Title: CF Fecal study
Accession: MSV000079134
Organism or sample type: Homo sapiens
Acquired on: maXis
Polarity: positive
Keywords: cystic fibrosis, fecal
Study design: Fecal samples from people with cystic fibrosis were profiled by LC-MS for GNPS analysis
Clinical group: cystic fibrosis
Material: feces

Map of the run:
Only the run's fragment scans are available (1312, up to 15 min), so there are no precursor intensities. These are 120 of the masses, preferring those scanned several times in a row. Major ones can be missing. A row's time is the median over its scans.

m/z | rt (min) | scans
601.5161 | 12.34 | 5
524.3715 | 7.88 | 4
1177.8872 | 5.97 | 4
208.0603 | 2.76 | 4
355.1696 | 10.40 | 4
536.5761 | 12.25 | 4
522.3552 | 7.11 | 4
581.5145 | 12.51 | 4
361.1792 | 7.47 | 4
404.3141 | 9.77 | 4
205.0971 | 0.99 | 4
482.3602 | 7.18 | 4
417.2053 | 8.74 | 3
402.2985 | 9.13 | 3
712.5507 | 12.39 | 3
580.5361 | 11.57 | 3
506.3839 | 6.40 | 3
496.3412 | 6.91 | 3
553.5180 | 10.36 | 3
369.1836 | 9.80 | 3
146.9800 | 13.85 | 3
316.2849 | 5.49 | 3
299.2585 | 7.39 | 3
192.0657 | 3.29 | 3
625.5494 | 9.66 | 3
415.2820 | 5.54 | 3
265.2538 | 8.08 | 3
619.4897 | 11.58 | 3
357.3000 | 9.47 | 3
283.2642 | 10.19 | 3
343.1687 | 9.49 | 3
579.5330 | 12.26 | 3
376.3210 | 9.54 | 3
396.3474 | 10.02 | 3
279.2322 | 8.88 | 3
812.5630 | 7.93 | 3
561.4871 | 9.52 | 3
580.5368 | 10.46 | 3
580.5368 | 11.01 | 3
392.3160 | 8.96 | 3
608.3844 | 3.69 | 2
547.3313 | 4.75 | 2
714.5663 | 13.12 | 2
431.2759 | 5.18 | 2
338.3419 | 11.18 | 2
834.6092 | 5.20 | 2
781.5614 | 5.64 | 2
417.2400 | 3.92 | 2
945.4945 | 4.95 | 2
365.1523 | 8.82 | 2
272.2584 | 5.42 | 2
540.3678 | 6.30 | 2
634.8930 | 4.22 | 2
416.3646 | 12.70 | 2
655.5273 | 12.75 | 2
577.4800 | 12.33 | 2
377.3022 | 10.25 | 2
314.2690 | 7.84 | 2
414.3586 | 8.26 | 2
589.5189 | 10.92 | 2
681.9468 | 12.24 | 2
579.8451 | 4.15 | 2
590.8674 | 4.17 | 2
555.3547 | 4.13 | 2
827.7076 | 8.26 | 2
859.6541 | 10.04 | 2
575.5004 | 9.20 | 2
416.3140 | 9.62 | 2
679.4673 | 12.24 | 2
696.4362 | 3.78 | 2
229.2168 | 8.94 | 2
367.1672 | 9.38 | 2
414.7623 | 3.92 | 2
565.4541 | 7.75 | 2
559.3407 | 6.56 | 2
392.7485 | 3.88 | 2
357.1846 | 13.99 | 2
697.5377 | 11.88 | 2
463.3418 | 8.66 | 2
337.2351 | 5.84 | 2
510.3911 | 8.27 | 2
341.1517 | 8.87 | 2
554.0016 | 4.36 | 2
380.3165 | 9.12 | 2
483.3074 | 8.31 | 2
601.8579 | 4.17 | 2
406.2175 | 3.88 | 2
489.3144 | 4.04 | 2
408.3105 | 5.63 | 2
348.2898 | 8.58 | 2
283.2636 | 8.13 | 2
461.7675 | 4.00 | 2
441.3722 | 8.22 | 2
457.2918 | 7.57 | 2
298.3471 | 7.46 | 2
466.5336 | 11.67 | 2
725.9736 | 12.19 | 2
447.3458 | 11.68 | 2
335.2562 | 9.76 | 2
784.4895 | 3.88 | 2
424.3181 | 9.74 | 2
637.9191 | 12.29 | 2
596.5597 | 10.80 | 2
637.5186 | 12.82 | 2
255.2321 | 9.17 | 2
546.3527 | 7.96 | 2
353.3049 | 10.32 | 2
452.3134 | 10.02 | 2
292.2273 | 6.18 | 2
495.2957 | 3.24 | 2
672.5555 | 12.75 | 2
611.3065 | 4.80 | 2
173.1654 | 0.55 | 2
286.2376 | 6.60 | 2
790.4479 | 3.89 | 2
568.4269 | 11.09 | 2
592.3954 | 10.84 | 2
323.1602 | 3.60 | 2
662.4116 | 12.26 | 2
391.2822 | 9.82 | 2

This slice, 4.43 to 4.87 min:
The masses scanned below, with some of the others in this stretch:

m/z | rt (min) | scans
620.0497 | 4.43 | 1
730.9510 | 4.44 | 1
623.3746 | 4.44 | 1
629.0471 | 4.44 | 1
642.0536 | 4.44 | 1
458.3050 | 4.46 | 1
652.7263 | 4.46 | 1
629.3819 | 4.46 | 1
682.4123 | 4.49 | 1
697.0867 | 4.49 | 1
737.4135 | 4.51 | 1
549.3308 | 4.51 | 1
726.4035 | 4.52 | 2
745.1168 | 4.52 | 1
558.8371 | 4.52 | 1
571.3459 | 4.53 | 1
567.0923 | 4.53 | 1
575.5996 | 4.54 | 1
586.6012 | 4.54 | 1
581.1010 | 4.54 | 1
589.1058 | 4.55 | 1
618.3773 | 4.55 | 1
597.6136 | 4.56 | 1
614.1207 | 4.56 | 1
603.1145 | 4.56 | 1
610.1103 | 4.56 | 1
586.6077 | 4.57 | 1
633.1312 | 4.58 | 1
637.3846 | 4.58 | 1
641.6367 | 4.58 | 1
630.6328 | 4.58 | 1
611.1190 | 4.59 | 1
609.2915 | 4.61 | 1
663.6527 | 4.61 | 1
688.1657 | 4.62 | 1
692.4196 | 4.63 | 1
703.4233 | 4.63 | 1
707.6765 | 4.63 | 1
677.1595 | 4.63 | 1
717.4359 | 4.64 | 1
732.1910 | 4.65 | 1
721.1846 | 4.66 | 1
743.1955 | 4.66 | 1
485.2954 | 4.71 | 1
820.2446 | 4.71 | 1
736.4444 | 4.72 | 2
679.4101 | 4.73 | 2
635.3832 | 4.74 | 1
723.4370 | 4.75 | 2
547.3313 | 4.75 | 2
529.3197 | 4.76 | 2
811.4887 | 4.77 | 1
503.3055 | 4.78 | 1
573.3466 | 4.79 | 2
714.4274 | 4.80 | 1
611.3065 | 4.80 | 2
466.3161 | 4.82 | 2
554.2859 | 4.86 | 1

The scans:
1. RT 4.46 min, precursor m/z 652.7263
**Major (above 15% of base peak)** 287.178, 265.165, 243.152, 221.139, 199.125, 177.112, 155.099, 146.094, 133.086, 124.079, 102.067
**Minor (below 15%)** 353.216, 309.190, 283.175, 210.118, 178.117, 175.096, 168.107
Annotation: Not annotated.

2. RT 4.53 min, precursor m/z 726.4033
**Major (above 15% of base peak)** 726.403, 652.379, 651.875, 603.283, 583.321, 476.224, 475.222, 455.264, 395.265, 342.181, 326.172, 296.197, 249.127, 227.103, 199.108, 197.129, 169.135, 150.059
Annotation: No annotation.

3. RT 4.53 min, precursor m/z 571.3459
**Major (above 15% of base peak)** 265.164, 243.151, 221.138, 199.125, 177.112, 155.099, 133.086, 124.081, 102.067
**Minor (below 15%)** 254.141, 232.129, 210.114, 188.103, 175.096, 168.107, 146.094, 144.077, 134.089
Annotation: By mass alone: 133.086 C6H13O3+.

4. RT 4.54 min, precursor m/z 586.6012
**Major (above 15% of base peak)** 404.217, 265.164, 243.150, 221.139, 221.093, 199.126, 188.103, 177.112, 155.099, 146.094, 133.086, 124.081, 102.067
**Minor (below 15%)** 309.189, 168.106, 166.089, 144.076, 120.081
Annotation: By mass alone: 144.076 C5H10N3O2+, 120.081 C8H10N+.

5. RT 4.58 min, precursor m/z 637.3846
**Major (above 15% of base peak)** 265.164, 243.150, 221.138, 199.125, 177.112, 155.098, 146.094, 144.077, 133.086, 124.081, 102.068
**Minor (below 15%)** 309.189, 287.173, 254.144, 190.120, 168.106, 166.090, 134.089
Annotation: By mass alone: 133.086 C6H13O3+.

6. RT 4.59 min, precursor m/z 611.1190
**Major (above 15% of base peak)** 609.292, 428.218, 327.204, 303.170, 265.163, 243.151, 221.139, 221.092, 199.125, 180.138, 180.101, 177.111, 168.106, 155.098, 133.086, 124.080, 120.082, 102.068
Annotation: By mass alone: 133.086 C6H13O3+, 120.082 C8H10N+.

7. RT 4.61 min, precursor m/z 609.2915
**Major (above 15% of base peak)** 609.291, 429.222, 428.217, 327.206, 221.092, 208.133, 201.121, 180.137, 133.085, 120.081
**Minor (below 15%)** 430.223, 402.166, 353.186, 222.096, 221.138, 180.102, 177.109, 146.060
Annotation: By mass alone: 120.081 C8H10N+.

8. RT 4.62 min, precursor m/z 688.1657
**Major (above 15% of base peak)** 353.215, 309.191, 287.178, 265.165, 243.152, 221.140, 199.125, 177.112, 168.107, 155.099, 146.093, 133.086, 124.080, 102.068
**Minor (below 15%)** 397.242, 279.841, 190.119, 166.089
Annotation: By mass alone: 133.086 C6H13O3+.

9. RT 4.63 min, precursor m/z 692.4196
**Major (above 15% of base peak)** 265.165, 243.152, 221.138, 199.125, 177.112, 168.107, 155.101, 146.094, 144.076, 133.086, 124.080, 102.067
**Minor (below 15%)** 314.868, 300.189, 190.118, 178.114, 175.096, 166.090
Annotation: By mass alone: 144.076 C5H10N3O2+.

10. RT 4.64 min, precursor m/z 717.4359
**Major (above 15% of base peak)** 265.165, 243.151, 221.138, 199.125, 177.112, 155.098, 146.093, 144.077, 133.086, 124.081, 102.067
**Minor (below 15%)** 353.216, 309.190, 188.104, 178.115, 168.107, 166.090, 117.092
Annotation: By mass alone: 117.092 C6H13O2+.

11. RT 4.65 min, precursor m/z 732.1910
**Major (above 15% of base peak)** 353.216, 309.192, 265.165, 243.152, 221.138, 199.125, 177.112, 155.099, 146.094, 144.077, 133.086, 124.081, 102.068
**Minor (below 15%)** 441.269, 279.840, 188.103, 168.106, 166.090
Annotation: Unassigned.

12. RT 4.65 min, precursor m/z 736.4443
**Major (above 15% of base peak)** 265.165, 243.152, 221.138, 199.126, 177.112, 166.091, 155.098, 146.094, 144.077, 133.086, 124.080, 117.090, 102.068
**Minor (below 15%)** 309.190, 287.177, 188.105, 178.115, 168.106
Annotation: By mass alone: 133.086 C6H13O3+.

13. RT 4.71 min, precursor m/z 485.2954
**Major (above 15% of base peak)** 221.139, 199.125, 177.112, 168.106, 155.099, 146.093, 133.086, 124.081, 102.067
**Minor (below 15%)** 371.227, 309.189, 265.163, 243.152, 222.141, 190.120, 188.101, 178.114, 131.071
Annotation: Ion formula probably C22H45O11+. This ion alone may not settle the call.

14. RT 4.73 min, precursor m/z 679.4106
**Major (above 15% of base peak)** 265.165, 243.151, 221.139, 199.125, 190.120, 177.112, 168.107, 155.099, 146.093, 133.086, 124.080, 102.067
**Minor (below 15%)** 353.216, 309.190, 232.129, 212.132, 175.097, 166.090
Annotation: Assigned ions: 309.190 C14H29O7+, 265.165 C12H25O6+, 221.139 C10H21O5+, 177.112 C8H17O4+, 175.097 C8H15O4+, 133.086 C6H13O3+. [M+H]+ of C30H62O16; best candidate, uncertain: HO-PEG15-OH, OCCOCCOCCOCCOCCOCCOCCOCCOCCOCCOCCOCCOCCOCCOCCO.
Chance of each structure for C30H62O16 [M+H]+:
HO-PEG15-OH, OCCOCCOCCOCCOCCOCCOCCOCCOCCOCCOCCOCCOCCOCCOCCO, p=0.60
not listed, p=0.40

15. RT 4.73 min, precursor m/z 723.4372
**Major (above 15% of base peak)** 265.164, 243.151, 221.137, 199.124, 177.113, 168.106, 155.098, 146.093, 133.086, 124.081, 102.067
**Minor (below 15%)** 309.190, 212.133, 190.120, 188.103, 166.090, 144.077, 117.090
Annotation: [M+H]+ of C32H66O17; best candidate, uncertain: HO-PEG16-OH, OCCOCCOCCOCCOCCOCCOCCOCCOCCOCCOCCOCCOCCOCCOCCOCCO.
Chance of each structure for C32H66O17 [M+H]+:
HO-PEG16-OH, OCCOCCOCCOCCOCCOCCOCCOCCOCCOCCOCCOCCOCCOCCOCCOCCO, p=0.68
not listed, p=0.32

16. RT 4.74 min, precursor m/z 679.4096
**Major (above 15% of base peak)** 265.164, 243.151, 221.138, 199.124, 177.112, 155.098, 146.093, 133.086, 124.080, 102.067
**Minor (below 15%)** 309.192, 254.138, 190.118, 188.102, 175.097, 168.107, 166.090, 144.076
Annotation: [M+H]+ of C30H62O16; best candidate, uncertain: HO-PEG15-OH, OCCOCCOCCOCCOCCOCCOCCOCCOCCOCCOCCOCCOCCOCCOCCO. Class: Organooxygen compounds.
Chance of each structure for C30H62O16 [M+H]+:
HO-PEG15-OH, OCCOCCOCCOCCOCCOCCOCCOCCOCCOCCOCCOCCOCCOCCOCCO, p=0.60
not listed, p=0.40

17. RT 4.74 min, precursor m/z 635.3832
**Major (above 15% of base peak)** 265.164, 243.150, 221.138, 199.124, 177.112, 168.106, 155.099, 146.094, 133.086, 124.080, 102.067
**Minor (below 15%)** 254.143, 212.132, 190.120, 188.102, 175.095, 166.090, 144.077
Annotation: [M+H]+ of C28H58O15, probably HO-PEG14-OH, OCCOCCOCCOCCOCCOCCOCCOCCOCCOCCOCCOCCOCCOCCO. Class: Organooxygen compounds.
Chance of each structure for C28H58O15 [M+H]+:
HO-PEG14-OH, OCCOCCOCCOCCOCCOCCOCCOCCOCCOCCOCCOCCOCCOCCO, p=0.75
not listed, p=0.25

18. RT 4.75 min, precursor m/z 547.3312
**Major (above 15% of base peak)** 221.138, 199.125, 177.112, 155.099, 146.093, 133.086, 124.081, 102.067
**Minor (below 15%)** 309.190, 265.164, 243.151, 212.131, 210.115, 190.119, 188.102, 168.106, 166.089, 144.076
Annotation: [M+H]+ of C24H50O13, probably dodecaethylene glycol, OCCOCCOCCOCCOCCOCCOCCOCCOCCOCCOCCOCCO.
Chance of each structure for C24H50O13 [M+H]+:
dodecaethylene glycol, OCCOCCOCCOCCOCCOCCOCCOCCOCCOCCOCCOCCO, p=0.78
not listed, p=0.22

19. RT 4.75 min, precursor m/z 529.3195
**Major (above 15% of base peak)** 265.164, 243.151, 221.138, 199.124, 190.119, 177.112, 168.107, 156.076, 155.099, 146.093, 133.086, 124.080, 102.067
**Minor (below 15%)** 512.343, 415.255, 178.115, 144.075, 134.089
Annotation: Elutes with scan 18, and together they fit one molecule, C24H50O13, as [M+H]+ there and [M+H-H2O]+ here. So this ion is probably C24H49O12+.

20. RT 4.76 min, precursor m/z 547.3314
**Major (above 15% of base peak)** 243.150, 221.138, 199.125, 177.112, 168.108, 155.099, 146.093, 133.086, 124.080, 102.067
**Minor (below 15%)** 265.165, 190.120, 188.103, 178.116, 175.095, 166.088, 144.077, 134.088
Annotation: Assigned product ions: 265.165 C12H25O6+, 221.138 C10H21O5+, 177.112 C8H17O4+, 133.086 C6H13O3+. [M+H]+ of C24H50O13, probably dodecaethylene glycol, OCCOCCOCCOCCOCCOCCOCCOCCOCCOCCOCCOCCO.
Chance of each structure for C24H50O13 [M+H]+:
dodecaethylene glycol, OCCOCCOCCOCCOCCOCCOCCOCCOCCOCCOCCOCCO, p=0.81
not listed, p=0.19

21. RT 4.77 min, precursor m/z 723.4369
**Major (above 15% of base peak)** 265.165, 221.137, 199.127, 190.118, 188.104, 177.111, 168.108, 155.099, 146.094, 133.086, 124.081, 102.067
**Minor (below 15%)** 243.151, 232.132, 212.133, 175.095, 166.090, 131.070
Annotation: [M+H]+ of C32H66O17; best candidate, uncertain: HO-PEG16-OH, OCCOCCOCCOCCOCCOCCOCCOCCOCCOCCOCCOCCOCCOCCOCCOCCO.
Chance of each structure for C32H66O17 [M+H]+:
HO-PEG16-OH, OCCOCCOCCOCCOCCOCCOCCOCCOCCOCCOCCOCCOCCOCCOCCOCCO, p=0.67
not listed, p=0.33

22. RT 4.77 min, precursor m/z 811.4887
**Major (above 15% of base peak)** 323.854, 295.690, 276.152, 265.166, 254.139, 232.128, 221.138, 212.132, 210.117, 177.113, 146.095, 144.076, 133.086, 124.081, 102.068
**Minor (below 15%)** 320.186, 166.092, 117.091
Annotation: Peaks explained: 221.138 C10H21O5+, 177.113 C8H17O4+, 133.086 C6H13O3+. C36H75O19+; most likely C36H74O19 as [M+H]+. No structure assigned.
Chance of each structure for C36H74O19 [M+H]+:
OCCOCCOCCOCCOCCOCCOCCOCCOCCOCCOCCOCCOCCOCCOCCOCCOCCOCCO, p=0.47
not listed, p=0.53

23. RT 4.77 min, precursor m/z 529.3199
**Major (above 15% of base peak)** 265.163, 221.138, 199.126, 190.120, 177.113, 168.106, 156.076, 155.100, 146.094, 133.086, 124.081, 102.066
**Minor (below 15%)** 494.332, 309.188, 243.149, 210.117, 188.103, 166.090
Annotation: Appears at about the same time as scan 18, and the two masses fit one molecule, C24H50O13, as [M+H]+ there and [M+H-H2O]+ here. So this ion is probably C24H49O12+.

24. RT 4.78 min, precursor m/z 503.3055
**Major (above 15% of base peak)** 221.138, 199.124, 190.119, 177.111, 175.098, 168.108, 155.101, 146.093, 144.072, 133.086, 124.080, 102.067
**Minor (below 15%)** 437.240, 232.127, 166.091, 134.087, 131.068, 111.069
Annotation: [M+H]+ of C22H46O12, probably undecaethylene glycol, OCCOCCOCCOCCOCCOCCOCCOCCOCCOCCOCCO.
Chance of each structure for C22H46O12 [M+H]+:
undecaethylene glycol, OCCOCCOCCOCCOCCOCCOCCOCCOCCOCCOCCO, p=0.77
not listed, p=0.23

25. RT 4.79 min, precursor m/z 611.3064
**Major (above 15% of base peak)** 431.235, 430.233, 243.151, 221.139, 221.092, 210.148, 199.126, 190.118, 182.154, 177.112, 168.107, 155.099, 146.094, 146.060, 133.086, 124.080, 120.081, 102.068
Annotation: By mass alone: 120.081 C8H10N+.

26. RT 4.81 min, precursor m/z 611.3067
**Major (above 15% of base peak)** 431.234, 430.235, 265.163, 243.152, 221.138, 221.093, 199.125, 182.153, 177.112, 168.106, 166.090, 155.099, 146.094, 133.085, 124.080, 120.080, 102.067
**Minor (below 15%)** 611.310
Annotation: By mass alone: 120.080 C8H10N+.

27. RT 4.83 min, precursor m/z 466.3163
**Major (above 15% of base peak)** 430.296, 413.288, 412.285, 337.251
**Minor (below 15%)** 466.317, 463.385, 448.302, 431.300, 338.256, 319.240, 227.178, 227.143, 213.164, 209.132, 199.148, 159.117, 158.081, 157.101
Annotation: Level 2: glycocholic acid | C26H43NO6 | [M+H]+ | C(CC(C)C1CCC2C3C(O)CC4CC(O)CCC4(C)C3CC(O)C12C)C(=O)NCC(=O)O. Belongs to Lipids and lipid-like molecules / Steroids and steroid derivatives.

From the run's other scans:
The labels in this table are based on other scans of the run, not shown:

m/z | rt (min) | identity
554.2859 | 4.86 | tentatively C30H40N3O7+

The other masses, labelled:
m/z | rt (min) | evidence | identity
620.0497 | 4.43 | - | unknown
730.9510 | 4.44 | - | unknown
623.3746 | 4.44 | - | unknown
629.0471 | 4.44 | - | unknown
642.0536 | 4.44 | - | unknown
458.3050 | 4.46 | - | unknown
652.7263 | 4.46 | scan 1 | unknown
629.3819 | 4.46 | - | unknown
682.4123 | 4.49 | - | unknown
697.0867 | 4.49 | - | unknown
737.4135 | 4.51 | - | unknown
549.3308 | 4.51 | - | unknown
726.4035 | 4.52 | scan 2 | unknown
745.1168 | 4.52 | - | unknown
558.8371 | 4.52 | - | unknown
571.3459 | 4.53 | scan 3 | unknown
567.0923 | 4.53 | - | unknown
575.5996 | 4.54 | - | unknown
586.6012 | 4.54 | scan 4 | unknown
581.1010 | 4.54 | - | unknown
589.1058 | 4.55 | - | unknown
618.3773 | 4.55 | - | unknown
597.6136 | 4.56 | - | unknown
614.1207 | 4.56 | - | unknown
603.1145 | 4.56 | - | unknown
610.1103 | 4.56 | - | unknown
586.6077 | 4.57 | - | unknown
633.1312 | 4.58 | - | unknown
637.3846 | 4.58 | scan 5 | unknown
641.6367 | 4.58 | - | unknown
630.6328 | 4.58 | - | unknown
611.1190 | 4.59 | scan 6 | unknown
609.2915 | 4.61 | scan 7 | unknown
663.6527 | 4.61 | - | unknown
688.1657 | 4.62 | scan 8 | unknown
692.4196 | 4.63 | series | likely an ethoxylated polymer, in a series 44.026 Da apart in neutral mass
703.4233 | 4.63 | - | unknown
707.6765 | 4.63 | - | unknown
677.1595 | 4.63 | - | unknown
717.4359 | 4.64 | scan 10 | unknown
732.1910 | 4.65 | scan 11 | unknown
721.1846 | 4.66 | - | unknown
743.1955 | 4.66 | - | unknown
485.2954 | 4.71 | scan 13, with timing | probably [M+H-H2O]+ of the molecule that gives 503.3055 (likely undecaethylene glycol), usually a lab contaminant
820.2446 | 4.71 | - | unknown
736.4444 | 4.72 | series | likely an ethoxylated polymer, in a series 44.026 Da apart in neutral mass
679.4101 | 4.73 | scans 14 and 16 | tentatively HO-PEG15-OH, C30H62O16 [M+H]+, usually a lab contaminant
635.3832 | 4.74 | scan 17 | likely HO-PEG14-OH, C28H58O15 [M+H]+, usually a lab contaminant
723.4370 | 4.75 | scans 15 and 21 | tentatively HO-PEG16-OH, C32H66O17 [M+H]+, usually a lab contaminant
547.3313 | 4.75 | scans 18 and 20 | likely dodecaethylene glycol, C24H50O13 [M+H]+, usually a lab contaminant
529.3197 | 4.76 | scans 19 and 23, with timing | probably [M+H-H2O]+ of the molecule that gives 547.3313 (likely dodecaethylene glycol), usually a lab contaminant
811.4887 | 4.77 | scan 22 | probably C36H74O19 [M+H]+
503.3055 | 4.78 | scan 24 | likely undecaethylene glycol, C22H46O12 [M+H]+, usually a lab contaminant
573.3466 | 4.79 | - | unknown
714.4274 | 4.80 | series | likely an ethoxylated polymer, in a series 44.026 Da apart in neutral mass
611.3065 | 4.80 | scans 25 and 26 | unknown
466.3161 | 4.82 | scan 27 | putatively glycocholic acid, C26H43NO6 [M+H]+

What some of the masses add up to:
- At 4.75 min, 2 masses probably come from one molecule, likely dodecaethylene glycol (C24H50O13), usually a lab contaminant: 547.3313 [M+H]+ and 529.3197 [M+H-H2O]+.
- At 4.78 min, 2 masses probably come from one molecule, likely undecaethylene glycol (C22H46O12), usually a lab contaminant: 503.3055 [M+H]+ and 485.2954 [M+H-H2O]+.